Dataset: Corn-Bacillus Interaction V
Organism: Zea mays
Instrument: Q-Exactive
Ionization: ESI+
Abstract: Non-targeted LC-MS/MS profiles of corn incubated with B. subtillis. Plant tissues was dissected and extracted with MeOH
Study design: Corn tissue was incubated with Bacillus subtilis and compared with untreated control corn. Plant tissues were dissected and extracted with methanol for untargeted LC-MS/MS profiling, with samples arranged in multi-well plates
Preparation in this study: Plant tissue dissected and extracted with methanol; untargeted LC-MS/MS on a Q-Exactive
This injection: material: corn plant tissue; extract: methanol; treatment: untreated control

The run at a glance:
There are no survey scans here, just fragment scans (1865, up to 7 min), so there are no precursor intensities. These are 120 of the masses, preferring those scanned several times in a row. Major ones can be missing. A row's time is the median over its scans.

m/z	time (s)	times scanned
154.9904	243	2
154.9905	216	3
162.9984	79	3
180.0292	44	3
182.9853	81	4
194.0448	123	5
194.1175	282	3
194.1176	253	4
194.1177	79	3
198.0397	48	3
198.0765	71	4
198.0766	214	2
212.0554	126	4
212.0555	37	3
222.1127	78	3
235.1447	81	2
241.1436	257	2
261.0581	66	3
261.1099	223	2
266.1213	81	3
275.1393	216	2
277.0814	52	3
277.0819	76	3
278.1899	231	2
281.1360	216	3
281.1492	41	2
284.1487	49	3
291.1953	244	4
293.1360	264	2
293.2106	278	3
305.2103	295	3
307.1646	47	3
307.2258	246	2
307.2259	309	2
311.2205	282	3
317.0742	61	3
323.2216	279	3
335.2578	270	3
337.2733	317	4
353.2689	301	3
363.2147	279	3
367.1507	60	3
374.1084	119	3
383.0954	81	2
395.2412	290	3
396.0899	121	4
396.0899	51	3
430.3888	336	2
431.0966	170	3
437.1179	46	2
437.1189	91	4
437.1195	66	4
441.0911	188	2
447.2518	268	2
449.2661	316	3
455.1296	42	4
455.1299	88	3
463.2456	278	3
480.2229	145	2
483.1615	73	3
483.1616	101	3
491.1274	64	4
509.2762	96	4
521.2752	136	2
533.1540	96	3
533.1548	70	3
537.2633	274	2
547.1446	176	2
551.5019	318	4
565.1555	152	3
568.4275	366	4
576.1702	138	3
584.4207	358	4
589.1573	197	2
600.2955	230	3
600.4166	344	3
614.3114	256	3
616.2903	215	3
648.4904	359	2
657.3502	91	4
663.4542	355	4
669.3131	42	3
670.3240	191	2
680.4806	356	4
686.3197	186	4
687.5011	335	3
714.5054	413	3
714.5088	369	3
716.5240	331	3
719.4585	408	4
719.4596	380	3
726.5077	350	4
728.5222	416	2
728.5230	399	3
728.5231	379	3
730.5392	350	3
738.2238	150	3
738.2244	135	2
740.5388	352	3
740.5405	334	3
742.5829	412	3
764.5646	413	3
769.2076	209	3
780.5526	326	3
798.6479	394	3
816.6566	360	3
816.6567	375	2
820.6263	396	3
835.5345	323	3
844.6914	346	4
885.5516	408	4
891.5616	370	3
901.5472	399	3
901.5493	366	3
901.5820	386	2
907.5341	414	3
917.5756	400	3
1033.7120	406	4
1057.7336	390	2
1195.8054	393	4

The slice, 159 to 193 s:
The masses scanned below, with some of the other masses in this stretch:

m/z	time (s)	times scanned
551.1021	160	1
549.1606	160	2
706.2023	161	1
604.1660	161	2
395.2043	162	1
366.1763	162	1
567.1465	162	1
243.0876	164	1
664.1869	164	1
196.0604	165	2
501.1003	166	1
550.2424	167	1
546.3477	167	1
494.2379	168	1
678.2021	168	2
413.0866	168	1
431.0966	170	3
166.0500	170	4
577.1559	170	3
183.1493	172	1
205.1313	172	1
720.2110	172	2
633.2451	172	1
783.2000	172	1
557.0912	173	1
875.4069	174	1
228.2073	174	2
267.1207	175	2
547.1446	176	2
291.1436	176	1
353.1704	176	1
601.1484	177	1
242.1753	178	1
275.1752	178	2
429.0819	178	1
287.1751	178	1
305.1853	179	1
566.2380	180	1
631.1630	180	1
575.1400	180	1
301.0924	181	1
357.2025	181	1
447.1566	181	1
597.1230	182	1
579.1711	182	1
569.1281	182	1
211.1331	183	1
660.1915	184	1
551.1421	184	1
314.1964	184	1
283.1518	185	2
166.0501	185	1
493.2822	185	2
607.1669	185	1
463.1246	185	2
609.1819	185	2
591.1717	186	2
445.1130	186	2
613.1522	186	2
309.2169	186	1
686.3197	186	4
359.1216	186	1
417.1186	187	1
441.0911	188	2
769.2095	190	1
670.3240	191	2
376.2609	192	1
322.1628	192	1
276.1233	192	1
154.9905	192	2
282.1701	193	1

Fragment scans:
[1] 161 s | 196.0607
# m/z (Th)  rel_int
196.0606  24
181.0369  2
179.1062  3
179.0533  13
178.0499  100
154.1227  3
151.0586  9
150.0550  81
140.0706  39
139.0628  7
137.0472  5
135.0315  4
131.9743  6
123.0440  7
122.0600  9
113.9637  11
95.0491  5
Ion formula C9H10NO4+; adduct and structure open. (p = 1.00).
Peak assignments: 95.0491: C6H7O+ | 122.0600: C7H8NO+ loss of C2H2O3 | 123.0440: C7H7O2+ loss of C2H3NO2 | 140.0706: C7H10NO2+ loss of C2O2 | 150.0550: C8H8NO2+ loss of CH2O2 | 178.0499: C9H8NO3+ loss of H2O | 196.0606: C9H10NO4+ (precursor)

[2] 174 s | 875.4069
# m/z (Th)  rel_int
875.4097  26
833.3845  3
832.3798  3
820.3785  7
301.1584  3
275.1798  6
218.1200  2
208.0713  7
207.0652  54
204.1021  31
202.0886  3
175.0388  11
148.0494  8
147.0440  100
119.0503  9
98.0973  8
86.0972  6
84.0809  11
Low-mass fragments fit 98.0973 C6H12N+, 86.0972 C5H12N+, 84.0809 C5H10N+. No formula scored well. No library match.

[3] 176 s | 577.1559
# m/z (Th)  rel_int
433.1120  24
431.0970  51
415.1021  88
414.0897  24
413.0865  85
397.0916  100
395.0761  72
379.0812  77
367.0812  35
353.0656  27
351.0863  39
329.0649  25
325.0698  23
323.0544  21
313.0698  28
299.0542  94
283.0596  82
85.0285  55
Ion C27H29O14+, likely [M+H]+ of C27H28O14; structure open. (p = 0.82).
Peak assignments: 85.0285: C4H5O2+ | 283.0596: C16H11O5+ | 299.0542: C16H11O6+ | 313.0698: C17H13O6+ | 323.0544: C18H11O6+ | 325.0698: C18H13O6+ | 329.0649: C17H13O7+ | 351.0863: C20H15O6+ | 353.0656: C19H13O7+ | 367.0812: C20H15O7+ | 379.0812: C21H15O7+ | 395.0761: C21H15O8+ | 397.0916: C21H17O8+ | 413.0865: C21H17O9+ | 415.1021: C21H19O9+ | 431.0970: C21H19O10+ | 433.1120: C21H21O10+

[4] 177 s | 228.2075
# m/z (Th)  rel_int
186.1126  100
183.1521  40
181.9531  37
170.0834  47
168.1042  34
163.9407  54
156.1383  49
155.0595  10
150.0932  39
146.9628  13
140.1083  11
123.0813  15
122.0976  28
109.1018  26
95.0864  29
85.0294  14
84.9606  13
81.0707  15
Best ion formula, uncertain: C12H26N3O+. A better scan would help confirm this.

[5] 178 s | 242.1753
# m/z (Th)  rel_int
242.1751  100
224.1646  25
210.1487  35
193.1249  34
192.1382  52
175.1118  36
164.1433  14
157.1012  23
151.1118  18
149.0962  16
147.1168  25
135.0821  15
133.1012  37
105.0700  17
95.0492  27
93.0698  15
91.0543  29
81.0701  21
Ion C13H24NO3+, likely [M+H]+ of C13H23NO3; structure open. (p = 0.75).
Peak assignments: 81.0701: C6H9+ | 91.0543: C7H7+ | 93.0698: C7H9+ | 95.0492: C6H7O+ | 105.0700: C8H9+ | 133.1012: C10H13+ | 147.1168: C11H15+ | 149.0962: C10H13O+ | 151.1118: C10H15O+ loss of C3H9NO2 | 157.1012: C12H13+ | 164.1433: C11H18N+ loss of C2H6O3 | 175.1118: C12H15O+ | 192.1382: C12H18NO+ | 210.1487: C12H20NO2+ loss of CH4O | 224.1646: C13H22NO2+ loss of H2O | 242.1751: C13H24NO3+ (precursor)

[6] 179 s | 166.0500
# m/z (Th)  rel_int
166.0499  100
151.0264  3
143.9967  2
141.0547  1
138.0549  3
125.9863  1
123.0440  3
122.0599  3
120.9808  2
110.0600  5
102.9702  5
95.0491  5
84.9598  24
Likely calcium adduct ion: CaC2H12N3O3+. (p = 0.59)

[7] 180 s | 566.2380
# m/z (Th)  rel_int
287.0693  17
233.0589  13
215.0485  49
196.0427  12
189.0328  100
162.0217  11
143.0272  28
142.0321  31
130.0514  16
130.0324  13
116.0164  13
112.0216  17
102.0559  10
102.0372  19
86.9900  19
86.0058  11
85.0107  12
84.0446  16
Best ion formula, uncertain: C23H40N3O11S+. (p = 0.56).
Peak assignments: 84.0446: C4H6NO+ | 85.0107: C4H5S+ | 86.0058: C3H4NS+ | 86.9900: C3H3OS+ | 102.0372: C4H8NS+ | 102.0559: C4H8NO2+ | 112.0216: C5H6NS+ | 116.0164: C4H6NOS+ | 130.0324: C5H8NOS+ | 142.0321: C6H8NOS+ | 143.0272: C5H7N2OS+ | 162.0217: C5H8NO3S+ | 196.0427: C9H10NO2S+

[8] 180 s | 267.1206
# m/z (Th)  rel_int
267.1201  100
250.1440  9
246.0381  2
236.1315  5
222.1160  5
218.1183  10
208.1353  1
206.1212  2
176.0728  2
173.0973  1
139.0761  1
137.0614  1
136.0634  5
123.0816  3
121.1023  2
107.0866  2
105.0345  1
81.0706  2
Best ion formula, uncertain: C12H20NaO5+. A better scan would help confirm this.

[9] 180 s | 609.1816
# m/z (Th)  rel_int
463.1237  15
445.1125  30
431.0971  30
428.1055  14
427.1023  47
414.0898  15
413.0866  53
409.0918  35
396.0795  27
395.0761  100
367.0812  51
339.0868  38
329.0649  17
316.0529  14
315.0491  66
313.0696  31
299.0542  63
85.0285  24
Ion formula C28H33O15+; adduct and structure open. (p = 0.99).
Peak assignments: 85.0285: C4H5O2+ | 299.0542: C16H11O6+ | 313.0696: C17H13O6+ | 315.0491: C16H11O7+ | 329.0649: C17H13O7+ | 339.0868: C19H15O6+ | 367.0812: C20H15O7+ | 413.0866: C21H17O9+ | 427.1023: C22H19O9+ | 431.0971: C21H19O10+ | 445.1125: C22H21O10+ | 463.1237: C22H23O11+

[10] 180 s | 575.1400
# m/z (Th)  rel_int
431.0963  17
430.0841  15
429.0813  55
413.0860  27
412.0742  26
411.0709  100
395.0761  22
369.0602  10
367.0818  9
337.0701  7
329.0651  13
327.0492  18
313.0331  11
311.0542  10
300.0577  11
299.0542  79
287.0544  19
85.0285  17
Ion C27H27O14+, likely [M+H]+ of C27H26O14; structure open. (p = 0.85).
Peak assignments: 85.0285: C4H5O2+ | 287.0544: C15H11O6+ | 299.0542: C16H11O6+ | 311.0542: C17H11O6+ | 313.0331: C16H9O7+ | 327.0492: C17H11O7+ | 329.0651: C17H13O7+ | 337.0701: C19H13O6+ | 367.0818: C20H15O7+ | 369.0602: C19H13O8+ | 395.0761: C21H15O8+ | 411.0709: C21H15O9+ | 413.0860: C21H17O9+ | 429.0813: C21H17O10+ | 431.0963: C21H19O10+

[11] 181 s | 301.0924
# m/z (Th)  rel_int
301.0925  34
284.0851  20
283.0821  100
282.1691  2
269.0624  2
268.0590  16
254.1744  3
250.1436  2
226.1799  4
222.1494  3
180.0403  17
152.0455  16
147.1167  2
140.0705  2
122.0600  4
Best ion formula, uncertain: C14H13N4O4+. (p = 0.67).
Peak assignments: 152.0455: C6H6N3O2+ | 180.0403: C7H6N3O3+ | 268.0590: C13H8N4O3+• | 283.0821: C14H11N4O3+ loss of H2O | 301.0925: C14H13N4O4+ (precursor)

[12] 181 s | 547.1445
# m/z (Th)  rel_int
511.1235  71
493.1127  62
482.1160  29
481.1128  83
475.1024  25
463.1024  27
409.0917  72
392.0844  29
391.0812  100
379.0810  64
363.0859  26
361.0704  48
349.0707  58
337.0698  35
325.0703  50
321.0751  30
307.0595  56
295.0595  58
Ion formula C26H27O13+; adduct and structure open. (p = 1.00). Likely class: Flavonoids.
Peak assignments: 295.0595: C17H11O5+ | 307.0595: C18H11O5+ | 321.0751: C19H13O5+ | 325.0703: C18H13O6+ | 337.0698: C19H13O6+ | 349.0707: C20H13O6+ | 363.0859: C21H15O6+ | 379.0810: C21H15O7+ | 409.0917: C22H17O8+ | 463.1024: C25H19O9+ | 475.1024: C26H19O9+ | 481.1128: C25H21O10+ | 493.1127: C26H21O10+ loss of 3 H2O | 511.1235: C26H23O11+ loss of 2 H2O

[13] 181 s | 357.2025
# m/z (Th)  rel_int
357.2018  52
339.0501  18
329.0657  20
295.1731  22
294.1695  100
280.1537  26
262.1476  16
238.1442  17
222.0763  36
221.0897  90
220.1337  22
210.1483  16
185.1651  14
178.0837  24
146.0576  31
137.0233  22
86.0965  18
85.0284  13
Low-mass fragments fit 86.0965 C5H12N+, 85.0284 C4H5O2+. No formula scored well. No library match.

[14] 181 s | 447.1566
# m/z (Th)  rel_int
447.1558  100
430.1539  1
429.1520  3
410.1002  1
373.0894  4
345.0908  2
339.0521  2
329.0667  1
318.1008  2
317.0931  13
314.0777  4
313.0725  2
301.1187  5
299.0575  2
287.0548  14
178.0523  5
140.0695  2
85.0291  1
Ion C20H28N2NaO6S+, likely [M+Na]+ of C20H28N2O6S; structure open. A better scan would help confirm this. (p = 0.71).
Peak assignments: 85.0291: C4H5O2+ | 287.0548: C10H16NaO6S+ | 317.0931: C14H18N2NaO3S+ | 318.1008: C13H20NO6S+ | 345.0908: C17H17N2O4S+ | 447.1558: C20H28N2NaO6S+ (precursor)

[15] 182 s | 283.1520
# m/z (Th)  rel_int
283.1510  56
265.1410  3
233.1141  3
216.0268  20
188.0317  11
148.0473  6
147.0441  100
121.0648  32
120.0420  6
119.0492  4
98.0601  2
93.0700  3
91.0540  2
Best ion formula, uncertain: C13H24NaO5+.

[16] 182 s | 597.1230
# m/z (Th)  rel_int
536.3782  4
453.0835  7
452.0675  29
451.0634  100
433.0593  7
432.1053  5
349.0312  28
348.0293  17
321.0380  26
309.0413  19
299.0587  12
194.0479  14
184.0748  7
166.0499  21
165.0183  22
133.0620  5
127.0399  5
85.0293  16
Elutes with scan 10, and together they fit one molecule, C27H26O14, as [M+H]+ there and [M+Na]+ here. So this ion is probably C27H26NaO14+.
Peak assignments: 85.0293: C4H5O2+ | 127.0399: C6H7O3+ | 133.0620: C7H10NaO+ | 165.0183: C8H5O4+ | 299.0587: C7H16NaO11+ | 348.0293: C10H13NaO12+• | 349.0312: C17H10NaO7+ | 451.0634: C21H16NaO10+ | 453.0835: C23H17O10+

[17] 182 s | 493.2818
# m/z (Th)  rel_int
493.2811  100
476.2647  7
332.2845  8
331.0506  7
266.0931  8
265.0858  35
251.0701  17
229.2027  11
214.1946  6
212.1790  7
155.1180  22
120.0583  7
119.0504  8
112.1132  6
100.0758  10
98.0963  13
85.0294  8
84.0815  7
Tentatively O=C1C2c3cc(ccc3OC2c2ccc(O)cc2)C2CC(O)=NCCCN1CCCCNCCCN2 or a related isomer (C28H36N4O4, [M+H]+). (p = 0.51).
Structure candidates for C28H36N4O4 [M+H]+, most likely first: O=C1C2c3cc(ccc3OC2c2ccc(O)cc2)C2CC(O)=NCCCN1CCCCNCCCN2 (38%) | O=C1CC2NCCCNCCCCN(CCCN1)C(=O)C=Cc1ccc(O)c(c1)Oc1ccc2cc1 (10%) | O=C1CC2NCCCNCCCCN(CCCN1)C(=O)C1c3c(cccc32)OC1c1ccc(O)cc1 (5%) | something else (47%)
Peak assignments: 84.0815: C5H10N+ | 85.0294: C4H5O2+ | 98.0963: C6H12N+ | 100.0758: C5H10NO+ | 155.1180: C8H15N2O+ | 229.2027: C11H25N4O+ | 251.0701: C16H11O3+ | 265.0858: C17H13O3+ | 266.0931: C15H12N3O2+ | 493.2811: C28H37N4O4+ (precursor)

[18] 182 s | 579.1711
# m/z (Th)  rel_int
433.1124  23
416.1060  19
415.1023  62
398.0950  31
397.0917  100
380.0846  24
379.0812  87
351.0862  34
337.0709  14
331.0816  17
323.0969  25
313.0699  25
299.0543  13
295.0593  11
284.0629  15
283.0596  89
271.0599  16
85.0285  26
[M+H]+ of C27H30O14; probably isovitexin 2''-O-rhamnoside, CC1OC(OC2C(c3c(O)cc4oc(-c5ccc(O)cc5)cc(=O)c4c3O)OC(CO)C(O)C2O)C(O)C(O)C1O or a near isomer. (p = 0.70).
Peak assignments: 85.0285: C4H5O2+ | 271.0599: C15H11O5+ | 283.0596: C16H11O5+ | 295.0593: C17H11O5+ | 299.0543: C16H11O6+ | 313.0699: C17H13O6+ | 323.0969: C12H19O10+ | 331.0816: C17H15O7+ | 337.0709: C19H13O6+ | 351.0862: C20H15O6+ | 397.0917: C21H17O8+ | 415.1023: C21H19O9+ | 433.1124: C21H21O10+

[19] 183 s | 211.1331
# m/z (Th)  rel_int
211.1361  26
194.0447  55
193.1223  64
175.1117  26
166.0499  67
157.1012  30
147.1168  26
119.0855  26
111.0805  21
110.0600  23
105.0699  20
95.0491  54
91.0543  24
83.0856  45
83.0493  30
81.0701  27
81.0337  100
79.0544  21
[M+H]+ of C12H18O3; best candidate, uncertain: 2-furan-octanoic acid, O=C(O)CCCCCCCc1ccco1. (p = 0.52).
Structure candidates for C12H18O3 [M+H]+, most likely first: 2-furan-octanoic acid, O=C(O)CCCCCCCc1ccco1 (52%) | something else (48%)
Peak assignments: 79.0544: C6H7+ | 81.0337: C5H5O+ | 81.0701: C6H9+ | 83.0493: C5H7O+ | 83.0856: C6H11+ | 91.0543: C7H7+ | 95.0491: C6H7O+ | 105.0699: C8H9+ | 111.0805: C7H11O+ | 119.0855: C9H11+ loss of C3H8O3 | 147.1168: C11H15+ loss of CH2O2 + H2O | 157.1012: C12H13+ loss of 3 H2O | 175.1117: C12H15O+ loss of 2 H2O | 193.1223: C12H17O2+ loss of H2O

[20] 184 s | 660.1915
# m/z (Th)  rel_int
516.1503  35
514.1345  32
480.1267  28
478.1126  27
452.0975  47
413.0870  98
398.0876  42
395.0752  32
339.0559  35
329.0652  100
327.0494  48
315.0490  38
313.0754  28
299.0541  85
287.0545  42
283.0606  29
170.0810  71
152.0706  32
Mass differences fit C6H10O4 to 514.1345, C6H12O6 to 480.1267. Ranked ion formulas (unconfirmed): C23H38N3O17S+, score 0.76; C31H34NO15+, score 0.23. The first would be C23H37N3O17S as [M+H]+. If C23H38N3O17S+: fragment formulas: 395.0752 C13H19N2O10S+, 339.0559 C11H15O12+, 170.0810 C8H12NO3+, 152.0706 C8H10NO2+. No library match.

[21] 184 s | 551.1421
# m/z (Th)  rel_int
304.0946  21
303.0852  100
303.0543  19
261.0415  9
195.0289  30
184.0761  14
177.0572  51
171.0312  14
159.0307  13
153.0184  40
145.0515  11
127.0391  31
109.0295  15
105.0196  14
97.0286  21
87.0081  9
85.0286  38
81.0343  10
Low-mass fragments fit 87.0081 C3H3O3+, 85.0286 C4H5O2+, 81.0343 C5H5O+. No formula scored well. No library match.

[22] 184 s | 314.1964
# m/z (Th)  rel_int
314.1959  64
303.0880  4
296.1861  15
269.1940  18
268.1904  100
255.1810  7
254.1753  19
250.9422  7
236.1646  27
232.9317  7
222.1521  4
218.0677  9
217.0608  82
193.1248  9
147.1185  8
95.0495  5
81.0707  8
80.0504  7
Best ion formula, uncertain: C16H28NO5+. (p = 0.77).
Peak assignments: 80.0504: C5H6N+ | 81.0707: C6H9+ | 95.0495: C6H7O+ | 236.1646: C14H22NO2+ loss of C2H6O3 | 254.1753: C14H24NO3+ loss of C2H4O2 | 268.1904: C15H26NO3+ loss of CH2O2 | 296.1861: C16H26NO4+ loss of H2O | 314.1959: C16H28NO5+ (precursor)

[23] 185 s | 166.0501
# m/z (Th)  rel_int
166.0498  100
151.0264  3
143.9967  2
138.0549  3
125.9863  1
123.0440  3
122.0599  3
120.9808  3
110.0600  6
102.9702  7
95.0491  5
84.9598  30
Likely calcium adduct ion: CaC2H12N3O3+. (p = 0.59)

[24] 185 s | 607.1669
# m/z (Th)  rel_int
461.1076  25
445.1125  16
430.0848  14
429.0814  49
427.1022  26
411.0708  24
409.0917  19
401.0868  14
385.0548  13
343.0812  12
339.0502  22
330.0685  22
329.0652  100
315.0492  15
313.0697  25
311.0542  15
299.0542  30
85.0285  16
Ion C28H31O15+, likely [M+H]+ of C28H30O15; structure open. (p = 0.85).
Peak assignments: 85.0285: C4H5O2+ | 299.0542: C16H11O6+ | 311.0542: C17H11O6+ | 313.0697: C17H13O6+ | 315.0492: C16H11O7+ | 329.0652: C17H13O7+ | 339.0502: C18H11O7+ | 343.0812: C18H15O7+ | 385.0548: C19H13O9+ | 401.0868: C20H17O9+ | 409.0917: C22H17O8+ | 411.0708: C21H15O9+ | 427.1022: C22H19O9+ | 429.0814: C21H17O10+ | 445.1125: C22H21O10+ | 461.1076: C22H21O11+

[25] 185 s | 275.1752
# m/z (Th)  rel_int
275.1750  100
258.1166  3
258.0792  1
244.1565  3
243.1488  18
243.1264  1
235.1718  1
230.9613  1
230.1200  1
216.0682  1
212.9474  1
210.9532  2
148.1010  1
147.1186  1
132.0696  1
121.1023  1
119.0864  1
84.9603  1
Mass differences fit CH4O to 243.1488. Low-mass fragments fit 119.0864 C9H11+. Ranked ion formulas (unconfirmed): C16H23N2O2+, score 0.29. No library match.

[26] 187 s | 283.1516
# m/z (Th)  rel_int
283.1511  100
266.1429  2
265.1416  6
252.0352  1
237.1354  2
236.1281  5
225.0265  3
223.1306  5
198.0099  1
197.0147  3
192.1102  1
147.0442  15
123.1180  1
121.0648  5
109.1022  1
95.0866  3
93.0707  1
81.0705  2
Ion C13H24NaO5+, likely [M+Na]+ of C13H24O5; structure open.

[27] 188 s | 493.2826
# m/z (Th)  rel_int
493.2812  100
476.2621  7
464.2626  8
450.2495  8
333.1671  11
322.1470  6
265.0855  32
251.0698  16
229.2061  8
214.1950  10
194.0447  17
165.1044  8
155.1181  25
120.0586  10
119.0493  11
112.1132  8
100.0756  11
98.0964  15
Tentatively O=C1C2c3cc(ccc3OC2c2ccc(O)cc2)C2CC(O)=NCCCN1CCCCNCCCN2 or a related isomer (C28H36N4O4, [M+H]+). (p = 0.51).
Structure candidates for C28H36N4O4 [M+H]+, most likely first: O=C1C2c3cc(ccc3OC2c2ccc(O)cc2)C2CC(O)=NCCCN1CCCCNCCCN2 (35%) | O=C1CC2NCCCNCCCCN(CCCN1)C(=O)C=Cc1ccc(O)c(c1)Oc1ccc2cc1 (12%) | O=C1CC2NCCCNCCCCN(CCCN1)C(=O)C1c3c(cccc32)OC1c1ccc(O)cc1 (11%) | O=C1CC2NCCCCNCCCN(CCCN1)C(=O)C1c3cc2ccc3OC1c1ccc(O)cc1 (6%) | something else (36%)
Peak assignments: 98.0964: C6H12N+ | 100.0756: C5H10NO+ | 119.0493: C8H7O+ | 155.1181: C8H15N2O+ | 194.0447: C9H8NO4+ | 251.0698: C16H11O3+ | 265.0855: C17H13O3+ | 333.1671: C17H23N3O4+• | 450.2495: C27H34N2O4+• | 493.2812: C28H37N4O4+ (precursor)

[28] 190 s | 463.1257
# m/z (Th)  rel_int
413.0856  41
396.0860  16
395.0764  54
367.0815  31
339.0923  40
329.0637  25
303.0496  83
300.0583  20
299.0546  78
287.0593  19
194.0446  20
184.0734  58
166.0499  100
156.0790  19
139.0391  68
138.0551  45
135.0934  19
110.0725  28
No formula scored well. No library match.

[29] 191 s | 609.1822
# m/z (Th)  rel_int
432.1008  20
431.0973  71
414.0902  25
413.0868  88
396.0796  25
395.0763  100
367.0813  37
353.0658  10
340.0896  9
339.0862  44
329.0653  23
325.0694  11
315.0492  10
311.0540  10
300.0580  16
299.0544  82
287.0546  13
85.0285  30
Ion C28H33O15+, likely [M+H]+ of C28H32O15; structure open. (p = 0.99).
Peak assignments: 85.0285: C4H5O2+ | 287.0546: C15H11O6+ | 299.0544: C16H11O6+ | 311.0540: C17H11O6+ | 315.0492: C16H11O7+ | 325.0694: C18H13O6+ | 329.0653: C17H13O7+ | 339.0862: C19H15O6+ | 353.0658: C19H13O7+ | 367.0813: C20H15O7+ | 413.0868: C21H17O9+ | 431.0973: C21H19O10+

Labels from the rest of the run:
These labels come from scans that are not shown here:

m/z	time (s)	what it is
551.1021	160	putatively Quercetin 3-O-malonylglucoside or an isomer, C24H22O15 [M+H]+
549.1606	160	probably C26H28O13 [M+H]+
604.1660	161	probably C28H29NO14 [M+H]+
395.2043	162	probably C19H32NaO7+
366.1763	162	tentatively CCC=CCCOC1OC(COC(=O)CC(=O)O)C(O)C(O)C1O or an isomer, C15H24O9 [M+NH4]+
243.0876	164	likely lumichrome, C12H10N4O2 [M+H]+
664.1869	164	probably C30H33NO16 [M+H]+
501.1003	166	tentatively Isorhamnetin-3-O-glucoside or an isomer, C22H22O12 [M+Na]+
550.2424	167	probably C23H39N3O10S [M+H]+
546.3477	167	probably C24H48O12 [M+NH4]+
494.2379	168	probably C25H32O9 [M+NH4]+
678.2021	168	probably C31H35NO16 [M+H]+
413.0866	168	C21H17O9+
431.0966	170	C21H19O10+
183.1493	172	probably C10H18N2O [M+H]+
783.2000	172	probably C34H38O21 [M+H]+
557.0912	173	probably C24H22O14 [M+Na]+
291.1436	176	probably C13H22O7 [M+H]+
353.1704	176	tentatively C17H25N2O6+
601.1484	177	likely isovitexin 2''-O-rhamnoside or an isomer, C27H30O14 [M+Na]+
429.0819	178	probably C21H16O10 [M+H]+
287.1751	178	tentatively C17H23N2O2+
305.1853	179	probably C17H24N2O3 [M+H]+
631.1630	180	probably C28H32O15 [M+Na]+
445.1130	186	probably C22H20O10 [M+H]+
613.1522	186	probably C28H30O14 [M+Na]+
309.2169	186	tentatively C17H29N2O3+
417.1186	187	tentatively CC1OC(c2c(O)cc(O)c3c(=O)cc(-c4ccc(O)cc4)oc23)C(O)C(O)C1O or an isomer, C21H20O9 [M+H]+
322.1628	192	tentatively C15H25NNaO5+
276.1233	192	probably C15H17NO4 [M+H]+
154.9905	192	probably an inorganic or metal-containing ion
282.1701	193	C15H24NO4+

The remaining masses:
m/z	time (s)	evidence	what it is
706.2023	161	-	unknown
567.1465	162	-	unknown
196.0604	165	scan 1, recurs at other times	C9H10NO4+ (perhaps background, or a peak's tail)
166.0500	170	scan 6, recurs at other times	probably a calcium adduct ion (perhaps background, or a peak's tail)
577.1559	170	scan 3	probably C27H28O14 [M+H]+
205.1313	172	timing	probably [M+Na]+ of the molecule that gives 183.1493 (C10H18N2O)
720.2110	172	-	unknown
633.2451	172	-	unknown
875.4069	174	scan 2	unknown
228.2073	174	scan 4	tentatively C12H26N3O+
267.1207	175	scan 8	tentatively C12H20NaO5+
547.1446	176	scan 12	C26H27O13+
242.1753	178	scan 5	probably C13H23NO3 [M+H]+
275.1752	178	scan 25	unknown
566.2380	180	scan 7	tentatively C23H40N3O11S+
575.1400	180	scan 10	probably C27H26O14 [M+H]+
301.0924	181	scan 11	tentatively C14H13N4O4+
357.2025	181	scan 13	unknown
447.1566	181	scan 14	probably C20H28N2O6S [M+Na]+
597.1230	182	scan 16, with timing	probably [M+Na]+ of the molecule that gives 575.1400 (C27H26O14)
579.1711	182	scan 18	likely isovitexin 2''-O-rhamnoside or an isomer, C27H30O14 [M+H]+
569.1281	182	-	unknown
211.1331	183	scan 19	tentatively 2-furan-octanoic acid, C12H18O3 [M+H]+
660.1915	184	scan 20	unknown
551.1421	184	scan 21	unknown
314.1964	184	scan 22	tentatively C16H28NO5+
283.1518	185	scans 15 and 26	probably C13H24O5 [M+Na]+
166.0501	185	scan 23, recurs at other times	probably a calcium adduct ion (perhaps background, or a peak's tail)
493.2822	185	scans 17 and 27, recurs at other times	tentatively O=C1C2c3cc(ccc3OC2c2ccc(O)cc2)C2CC(O)=NCCCN1CCCCNCCCN2 or an isomer, C28H36N4O4 [M+H]+ (perhaps background, or a peak's tail)
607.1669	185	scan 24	probably C28H30O15 [M+H]+
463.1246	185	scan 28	unknown
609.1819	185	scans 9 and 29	probably C28H32O15 [M+H]+
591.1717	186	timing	probably [M+H]+ of the molecule that gives 613.1522 (C28H30O14)
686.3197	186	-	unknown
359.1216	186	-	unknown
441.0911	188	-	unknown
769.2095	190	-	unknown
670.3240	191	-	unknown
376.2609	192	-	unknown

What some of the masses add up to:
- At 172 s, 2 masses probably come from one molecule, C10H18N2O: 183.1493 [M+H]+ and 205.1313 [M+Na]+.
- At 180 s, 2 masses probably come from one molecule, C27H26O14: 575.1400 [M+H]+ and 597.1230 [M+Na]+.
- At 186 s, 2 masses probably come from one molecule, C28H30O14: 613.1522 [M+Na]+ and 591.1717 [M+H]+.